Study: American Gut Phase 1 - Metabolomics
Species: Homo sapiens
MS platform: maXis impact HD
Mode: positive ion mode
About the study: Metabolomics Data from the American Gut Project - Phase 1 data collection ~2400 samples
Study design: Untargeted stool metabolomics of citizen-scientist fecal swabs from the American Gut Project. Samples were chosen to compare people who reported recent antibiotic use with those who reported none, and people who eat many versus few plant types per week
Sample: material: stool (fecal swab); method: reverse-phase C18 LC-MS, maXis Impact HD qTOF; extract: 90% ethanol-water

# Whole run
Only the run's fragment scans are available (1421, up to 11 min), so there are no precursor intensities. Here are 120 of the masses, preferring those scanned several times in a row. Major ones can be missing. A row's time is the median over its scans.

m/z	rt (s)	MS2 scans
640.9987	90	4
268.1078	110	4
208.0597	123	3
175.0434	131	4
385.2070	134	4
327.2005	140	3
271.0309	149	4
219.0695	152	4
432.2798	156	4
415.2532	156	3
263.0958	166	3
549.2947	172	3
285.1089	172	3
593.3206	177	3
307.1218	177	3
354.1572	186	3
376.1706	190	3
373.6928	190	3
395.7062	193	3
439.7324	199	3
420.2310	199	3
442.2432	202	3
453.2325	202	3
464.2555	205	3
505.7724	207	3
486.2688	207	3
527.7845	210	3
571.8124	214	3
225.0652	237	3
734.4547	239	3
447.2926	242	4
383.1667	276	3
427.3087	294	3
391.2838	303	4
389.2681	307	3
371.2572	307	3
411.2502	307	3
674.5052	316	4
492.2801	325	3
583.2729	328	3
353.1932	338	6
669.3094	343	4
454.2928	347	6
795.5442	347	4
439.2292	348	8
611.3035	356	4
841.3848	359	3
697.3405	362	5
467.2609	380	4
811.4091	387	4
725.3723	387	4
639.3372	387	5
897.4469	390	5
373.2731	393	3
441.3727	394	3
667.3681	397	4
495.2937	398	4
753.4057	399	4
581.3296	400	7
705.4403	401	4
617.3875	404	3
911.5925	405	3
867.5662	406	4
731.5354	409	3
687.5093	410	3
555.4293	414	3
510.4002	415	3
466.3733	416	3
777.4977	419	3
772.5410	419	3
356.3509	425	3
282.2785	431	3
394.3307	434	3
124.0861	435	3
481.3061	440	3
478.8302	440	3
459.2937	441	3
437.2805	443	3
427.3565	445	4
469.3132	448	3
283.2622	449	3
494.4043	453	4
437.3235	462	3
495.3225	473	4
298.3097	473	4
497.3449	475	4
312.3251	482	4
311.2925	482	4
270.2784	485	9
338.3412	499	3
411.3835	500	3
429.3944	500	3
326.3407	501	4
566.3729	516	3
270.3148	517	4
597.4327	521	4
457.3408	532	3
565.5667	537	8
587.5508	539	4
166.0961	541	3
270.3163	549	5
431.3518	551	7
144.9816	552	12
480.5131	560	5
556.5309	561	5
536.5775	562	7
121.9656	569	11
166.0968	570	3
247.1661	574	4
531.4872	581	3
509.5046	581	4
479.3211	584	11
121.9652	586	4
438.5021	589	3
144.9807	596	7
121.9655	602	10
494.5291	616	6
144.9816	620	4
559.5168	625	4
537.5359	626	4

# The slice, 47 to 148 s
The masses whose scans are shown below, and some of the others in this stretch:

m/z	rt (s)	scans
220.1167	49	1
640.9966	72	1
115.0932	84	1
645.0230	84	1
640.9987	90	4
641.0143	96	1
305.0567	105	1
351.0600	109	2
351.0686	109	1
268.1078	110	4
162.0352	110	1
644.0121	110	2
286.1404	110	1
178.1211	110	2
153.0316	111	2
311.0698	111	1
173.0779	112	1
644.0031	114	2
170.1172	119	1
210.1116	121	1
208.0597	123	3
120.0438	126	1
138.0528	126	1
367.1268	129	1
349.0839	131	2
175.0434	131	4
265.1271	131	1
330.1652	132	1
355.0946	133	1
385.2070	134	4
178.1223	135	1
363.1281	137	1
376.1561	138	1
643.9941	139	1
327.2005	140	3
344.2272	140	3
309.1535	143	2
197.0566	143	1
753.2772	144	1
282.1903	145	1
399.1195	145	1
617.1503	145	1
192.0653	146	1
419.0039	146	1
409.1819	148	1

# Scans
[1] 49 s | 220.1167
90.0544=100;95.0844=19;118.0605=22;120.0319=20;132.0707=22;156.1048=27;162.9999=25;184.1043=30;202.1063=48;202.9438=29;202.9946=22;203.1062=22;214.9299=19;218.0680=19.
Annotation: Losses from the precursor: H2O to 202.1063. Low-mass fragments fit 90.0544 C3H8NO2+. Formula: undetermined. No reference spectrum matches.

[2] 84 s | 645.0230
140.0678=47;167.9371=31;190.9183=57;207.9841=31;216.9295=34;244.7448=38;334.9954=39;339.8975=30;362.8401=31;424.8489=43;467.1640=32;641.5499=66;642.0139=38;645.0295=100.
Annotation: Reads as inorganic or metal-containing ion. Confidence 0.65.

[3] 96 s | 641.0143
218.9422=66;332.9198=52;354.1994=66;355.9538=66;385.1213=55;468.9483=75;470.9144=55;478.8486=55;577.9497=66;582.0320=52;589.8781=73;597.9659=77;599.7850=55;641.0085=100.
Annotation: Reads as inorganic or metal-containing ion. Confidence 0.65.

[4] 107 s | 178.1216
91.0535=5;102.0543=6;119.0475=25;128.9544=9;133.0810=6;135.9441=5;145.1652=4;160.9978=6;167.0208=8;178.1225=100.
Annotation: Composition C11H16NO+; not identified further. This scan alone may not settle the call.

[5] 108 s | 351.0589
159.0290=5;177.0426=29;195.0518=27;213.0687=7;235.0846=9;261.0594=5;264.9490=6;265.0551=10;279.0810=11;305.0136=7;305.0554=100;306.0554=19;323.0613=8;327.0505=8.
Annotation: Best ion formula, uncertain: C16H12N2NaO6+. This ion alone may not settle the call.

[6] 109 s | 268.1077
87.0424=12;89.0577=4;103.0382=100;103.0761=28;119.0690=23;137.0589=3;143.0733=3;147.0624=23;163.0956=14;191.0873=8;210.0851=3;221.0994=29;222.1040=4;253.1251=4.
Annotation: Low-mass fragments fit 103.0761 C5H11O2+. Tentative formulas, best first: C15H14N3O2+, score 0.71. Top candidate: [M+H]+ of C15H13N3O2. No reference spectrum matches.

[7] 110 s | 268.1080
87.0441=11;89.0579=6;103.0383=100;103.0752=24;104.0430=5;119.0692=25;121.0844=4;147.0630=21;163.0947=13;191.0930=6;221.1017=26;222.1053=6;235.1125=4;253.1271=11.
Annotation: Low-mass fragments fit 87.0441 C4H7O2+. Tentative formulas, best first: C15H14N3O2+, score 0.76. Top candidate: [M+H]+ of C15H13N3O2. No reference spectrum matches.

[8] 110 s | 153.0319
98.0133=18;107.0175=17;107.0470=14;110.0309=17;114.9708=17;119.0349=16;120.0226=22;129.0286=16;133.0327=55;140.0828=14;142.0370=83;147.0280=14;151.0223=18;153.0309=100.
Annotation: Formula: undetermined. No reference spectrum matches.

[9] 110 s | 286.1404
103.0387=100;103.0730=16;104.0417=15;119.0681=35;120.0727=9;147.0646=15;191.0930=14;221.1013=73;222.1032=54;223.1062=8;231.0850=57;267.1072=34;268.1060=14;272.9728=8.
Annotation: Low-mass fragments fit 103.0387 C4H7O3+. Formula: undetermined. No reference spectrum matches.

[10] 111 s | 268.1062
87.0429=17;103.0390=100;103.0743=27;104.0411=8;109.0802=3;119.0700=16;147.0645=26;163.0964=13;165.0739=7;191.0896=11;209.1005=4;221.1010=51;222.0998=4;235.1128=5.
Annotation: Low-mass fragments fit 119.0700 C5H11O3+, 103.0390 C4H7O3+, 87.0429 C4H7O2+. Formula: undetermined. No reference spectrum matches.

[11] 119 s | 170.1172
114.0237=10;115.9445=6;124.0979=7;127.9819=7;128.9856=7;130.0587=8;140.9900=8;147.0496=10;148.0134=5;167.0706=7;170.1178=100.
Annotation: Best ion formula, uncertain: C9H16NO2+.

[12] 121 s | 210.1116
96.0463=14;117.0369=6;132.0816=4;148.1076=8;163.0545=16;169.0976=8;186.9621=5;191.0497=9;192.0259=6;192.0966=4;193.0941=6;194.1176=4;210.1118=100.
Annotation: Best ion formula, uncertain: C11H16NO3+. This scan alone may not settle the call.

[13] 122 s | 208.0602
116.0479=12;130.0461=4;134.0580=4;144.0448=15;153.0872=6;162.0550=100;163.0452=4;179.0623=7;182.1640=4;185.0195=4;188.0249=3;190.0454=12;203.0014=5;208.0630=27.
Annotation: Ion C10H10NO4+, likely [M+H]+ of C10H9NO4; structure open. This scan alone may not settle the call. Confidence 0.91.
Possible structures for C10H9NO4 [M+H]+ (probability):
  2-(6-hydroxy-2-oxo-1,3-dihydroindol-3-yl)acetic acid, O=C(O)CC1C(=O)Nc2cc(O)ccc21: 0.07
  2-(7-hydroxy-2-oxo-1,3-dihydroindol-3-yl)acetic acid, O=C(O)CC1C(=O)Nc2c(O)cccc21: 0.06
  2-(5-hydroxy-2-oxo-1,3-dihydroindol-3-yl)acetic acid, O=C(O)CC1C(=O)Nc2ccc(O)cc21 (in silico): 0.04
  other: 0.83
Peak formulas, by exact mass:
  162.0550 C9H8NO2+ (loss of CH2O2)
  144.0448 C9H6NO+ (loss of CH2O2 + H2O)

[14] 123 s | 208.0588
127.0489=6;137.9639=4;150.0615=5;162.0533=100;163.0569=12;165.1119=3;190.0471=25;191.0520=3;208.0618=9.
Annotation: Losses from the precursor: H2O to 190.0471, CH2O2 to 162.0533. Formula: undetermined. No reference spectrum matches.

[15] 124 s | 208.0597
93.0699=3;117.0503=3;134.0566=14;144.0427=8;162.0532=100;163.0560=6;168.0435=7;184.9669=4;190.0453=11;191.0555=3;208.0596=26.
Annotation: Composition C10H10NO4+; not identified further. This scan alone may not settle the call.

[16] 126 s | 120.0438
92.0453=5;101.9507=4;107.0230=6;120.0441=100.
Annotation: Composition C7H6NO+; not identified further. This scan alone may not settle the call.

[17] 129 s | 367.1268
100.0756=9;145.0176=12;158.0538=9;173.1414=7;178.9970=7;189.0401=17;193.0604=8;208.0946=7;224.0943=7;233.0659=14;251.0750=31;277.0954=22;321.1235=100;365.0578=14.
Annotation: Best ion formula, uncertain: C20H19N2O5+. This scan alone may not settle the call. Confidence 0.82.
Peak formulas, by exact mass:
  321.1235 C19H17N2O3+ (loss of CH2O2)
  277.0954 C17H13N2O2+ (loss of C3H6O3)
  193.0604 C9H9N2O3+ (loss of C11H10O2)
  100.0756 C5H10NO+

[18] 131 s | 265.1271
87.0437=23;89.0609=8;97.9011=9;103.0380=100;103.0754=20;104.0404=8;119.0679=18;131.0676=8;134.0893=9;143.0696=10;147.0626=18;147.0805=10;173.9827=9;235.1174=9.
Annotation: Best ion formula, uncertain: C11H21O7+. May be an in-source fragment. Confidence 0.64.
Peak formulas, by exact mass:
  235.1174 C10H19O6+ (loss of CH2O)
  147.0805 C10H11O+
  143.0696 C7H11O3+ (loss of C4H10O4)
  103.0754 C5H11O2+ (loss of C6H10O5)
  103.0380 C4H7O3+ (loss of C7H14O4)
  87.0437 C4H7O2+ (loss of C7H14O5)

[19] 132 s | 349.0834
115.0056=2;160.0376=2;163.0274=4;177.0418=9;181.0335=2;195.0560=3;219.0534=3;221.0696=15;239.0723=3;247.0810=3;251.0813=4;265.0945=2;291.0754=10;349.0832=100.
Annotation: Reads as metal adduct ion. Confidence 0.53.

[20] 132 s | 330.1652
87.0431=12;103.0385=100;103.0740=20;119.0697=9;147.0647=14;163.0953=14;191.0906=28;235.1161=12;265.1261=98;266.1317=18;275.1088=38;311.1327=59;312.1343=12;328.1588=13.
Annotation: Low-mass fragments fit 119.0697 C5H11O3+, 103.0385 C4H7O3+, 87.0431 C4H7O2+. Formula: undetermined. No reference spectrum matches.

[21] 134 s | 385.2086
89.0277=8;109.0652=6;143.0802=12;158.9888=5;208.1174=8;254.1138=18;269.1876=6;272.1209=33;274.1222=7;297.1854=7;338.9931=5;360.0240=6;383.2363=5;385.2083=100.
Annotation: Low-mass fragments fit 109.0652 C7H9O+. Formula: undetermined. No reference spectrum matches.

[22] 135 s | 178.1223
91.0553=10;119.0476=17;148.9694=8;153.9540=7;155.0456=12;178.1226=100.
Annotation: Composition C11H16NO+; not identified further.

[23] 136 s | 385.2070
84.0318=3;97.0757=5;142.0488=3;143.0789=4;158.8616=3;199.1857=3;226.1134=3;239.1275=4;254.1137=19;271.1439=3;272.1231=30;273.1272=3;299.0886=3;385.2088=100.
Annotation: Low-mass fragments fit 142.0488 C6H8NO3+, 97.0757 C5H9N2+. Formula: undetermined. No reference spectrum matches.

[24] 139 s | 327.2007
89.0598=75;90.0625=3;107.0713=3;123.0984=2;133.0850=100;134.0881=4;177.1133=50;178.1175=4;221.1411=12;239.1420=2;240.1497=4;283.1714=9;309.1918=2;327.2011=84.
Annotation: C14H30O8, seen as [M+H]+; assigned to heptaethylene glycol, OCCOCCOCCOCCOCCOCCOCCO. This scan alone may not settle the call. Confidence 0.92.
Possible structures for C14H30O8 [M+H]+ (probability):
  heptaethylene glycol, OCCOCCOCCOCCOCCOCCOCCO: 0.92
  other: 0.08
Peak formulas, by exact mass:
  327.2011 precursor
  133.0850 C6H13O3+ (loss of C8H18O5)
  89.0598 C4H9O2+

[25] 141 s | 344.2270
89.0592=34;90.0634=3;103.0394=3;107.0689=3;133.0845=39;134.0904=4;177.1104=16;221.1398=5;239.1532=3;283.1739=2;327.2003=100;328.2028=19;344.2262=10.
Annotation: Appears at about the same time as scan 24, and the two masses fit one molecule, C14H30O8, as [M+H]+ there and [M+NH4]+ here. [M+NH4]+ of C14H30O8, probably heptaethylene glycol, OCCOCCOCCOCCOCCOCCOCCO. This scan alone may not settle the call. Confidence 0.89.
Possible structures for C14H30O8 [M+NH4]+ (probability):
  heptaethylene glycol, OCCOCCOCCOCCOCCOCCOCCO: 0.89
  other: 0.11
Peak formulas, by exact mass:
  344.2262 precursor
  327.2003 C14H31O8+ (loss of NH3)
  89.0592 C4H9O2+

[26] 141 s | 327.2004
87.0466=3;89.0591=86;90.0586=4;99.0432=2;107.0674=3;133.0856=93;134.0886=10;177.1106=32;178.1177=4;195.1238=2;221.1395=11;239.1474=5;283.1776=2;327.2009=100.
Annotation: C14H30O8, seen as [M+H]+; assigned to heptaethylene glycol, OCCOCCOCCOCCOCCOCCOCCO. This scan alone may not settle the call. Confidence 0.93.
Possible structures for C14H30O8 [M+H]+ (probability):
  heptaethylene glycol, OCCOCCOCCOCCOCCOCCOCCO: 0.93
  other: 0.07
Peak formulas, by exact mass:
  327.2009 precursor
  239.1474 C10H23O6+ (loss of C4H8O2)
  133.0856 C6H13O3+ (loss of C8H18O5)
  89.0591 C4H9O2+

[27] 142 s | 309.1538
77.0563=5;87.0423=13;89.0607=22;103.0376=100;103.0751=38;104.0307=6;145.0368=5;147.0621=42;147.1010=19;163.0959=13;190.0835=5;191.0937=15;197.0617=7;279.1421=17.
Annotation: Best ion formula, uncertain: C13H25O8+. This scan alone may not settle the call.

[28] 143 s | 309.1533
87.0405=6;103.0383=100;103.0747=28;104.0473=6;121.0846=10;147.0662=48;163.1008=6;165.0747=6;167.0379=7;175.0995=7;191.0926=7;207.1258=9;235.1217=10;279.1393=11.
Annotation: Best ion formula, uncertain: C13H25O8+. This scan alone may not settle the call. Confidence 0.73.
Peak formulas, by exact mass:
  165.0747 C6H13O5+ (loss of C7H12O3)
  103.0747 C5H11O2+
  103.0383 C4H7O3+

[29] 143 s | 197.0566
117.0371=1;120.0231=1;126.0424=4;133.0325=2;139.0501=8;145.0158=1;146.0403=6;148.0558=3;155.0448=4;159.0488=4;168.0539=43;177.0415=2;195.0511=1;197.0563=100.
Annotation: Best ion formula, uncertain: C11H10NaO2+. This ion alone may not settle the call. Confidence 0.68.
Peak formulas, by exact mass:
  168.0539 C10H9NaO+•

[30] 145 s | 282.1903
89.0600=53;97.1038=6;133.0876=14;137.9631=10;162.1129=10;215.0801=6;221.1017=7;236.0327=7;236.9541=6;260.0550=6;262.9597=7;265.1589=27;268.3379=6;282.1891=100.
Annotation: Best ion formula, uncertain: C12H28NO6+.

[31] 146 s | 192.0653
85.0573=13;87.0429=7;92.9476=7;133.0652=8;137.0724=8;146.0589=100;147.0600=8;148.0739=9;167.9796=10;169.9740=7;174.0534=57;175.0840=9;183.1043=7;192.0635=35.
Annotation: [M+H]+ of C10H9NO3, probably (2-oxo-2,3-dihydro-1H-indol-3-yl)acetic acid, O=C(O)CC1C(O)=Nc2ccccc21. This scan alone may not settle the call. Confidence 0.73.
Possible structures for C10H9NO3 [M+H]+ (probability):
  (2-oxo-2,3-dihydro-1H-indol-3-yl)acetic acid, O=C(O)CC1C(O)=Nc2ccccc21: 0.73
  4-hydroxy-1,2-dihydroquinoline-2-carboxylic acid, O=C(O)C1C=C(O)c2ccccc2N1: 0.03
  other: 0.24
Peak formulas, by exact mass:
  192.0635 precursor
  146.0589 C9H8NO+ (loss of CH2O2)
  133.0652 C9H9O+ (loss of CHNO2)
  87.0429 C4H7O2+ (loss of C6H3NO)

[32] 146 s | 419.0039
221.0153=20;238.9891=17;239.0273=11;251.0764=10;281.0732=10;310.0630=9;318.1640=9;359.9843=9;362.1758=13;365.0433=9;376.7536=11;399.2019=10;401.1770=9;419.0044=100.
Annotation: Best ion formula, uncertain: C12H19Cl3NaO8+. This scan alone may not settle the call.

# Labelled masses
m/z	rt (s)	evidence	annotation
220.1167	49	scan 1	unlabelled
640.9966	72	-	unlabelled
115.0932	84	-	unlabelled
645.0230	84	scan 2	probably an inorganic or metal-containing ion
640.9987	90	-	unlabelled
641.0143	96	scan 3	probably an inorganic or metal-containing ion
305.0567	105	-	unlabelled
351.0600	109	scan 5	tentatively C16H12N2NaO6+
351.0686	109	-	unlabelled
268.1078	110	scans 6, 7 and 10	unlabelled
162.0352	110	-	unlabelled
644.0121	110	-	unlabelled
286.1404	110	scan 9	unlabelled
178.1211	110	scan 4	probably C11H16NO+
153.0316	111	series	likely a PEG-type polymer or detergent, in a series with steps of C2H4O
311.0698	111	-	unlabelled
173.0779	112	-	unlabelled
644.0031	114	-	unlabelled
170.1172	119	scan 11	tentatively C9H16NO2+
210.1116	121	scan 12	tentatively C11H16NO3+
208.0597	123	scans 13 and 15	probably C10H9NO4 [M+H]+
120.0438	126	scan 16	probably C7H6NO+
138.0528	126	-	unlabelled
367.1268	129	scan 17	tentatively C20H19N2O5+
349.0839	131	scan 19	probably a metal adduct ion
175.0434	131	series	likely a PEG-type polymer or detergent, in a series with steps of C2H4O
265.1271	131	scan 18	tentatively C11H21O7+
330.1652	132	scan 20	unlabelled
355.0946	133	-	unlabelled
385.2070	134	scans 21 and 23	unlabelled
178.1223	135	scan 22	probably C11H16NO+
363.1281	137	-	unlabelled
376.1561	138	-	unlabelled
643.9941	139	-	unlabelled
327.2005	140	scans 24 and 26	likely heptaethylene glycol, C14H30O8 [M+H]+, usually a lab contaminant
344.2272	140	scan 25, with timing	probably [M+NH4]+ of the molecule that gives 327.2005 (likely heptaethylene glycol), usually a lab contaminant
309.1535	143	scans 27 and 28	tentatively C13H25O8+
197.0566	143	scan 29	tentatively C11H10NaO2+, in a PEG-type series, so probably a contaminant
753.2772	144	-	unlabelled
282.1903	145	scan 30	tentatively C12H28NO6+
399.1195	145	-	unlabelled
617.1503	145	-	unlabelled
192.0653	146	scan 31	likely (2-oxo-2,3-dihydro-1H-indol-3-yl)acetic acid, C10H9NO3 [M+H]+
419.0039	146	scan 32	tentatively C12H19Cl3NaO8+
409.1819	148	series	likely a PEG-type polymer or detergent, in a series with steps of C2H4O

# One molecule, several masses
- At 140 s, 2 masses probably come from one molecule, likely heptaethylene glycol (C14H30O8), usually a lab contaminant: 327.2005 [M+H]+ and 344.2272 [M+NH4]+.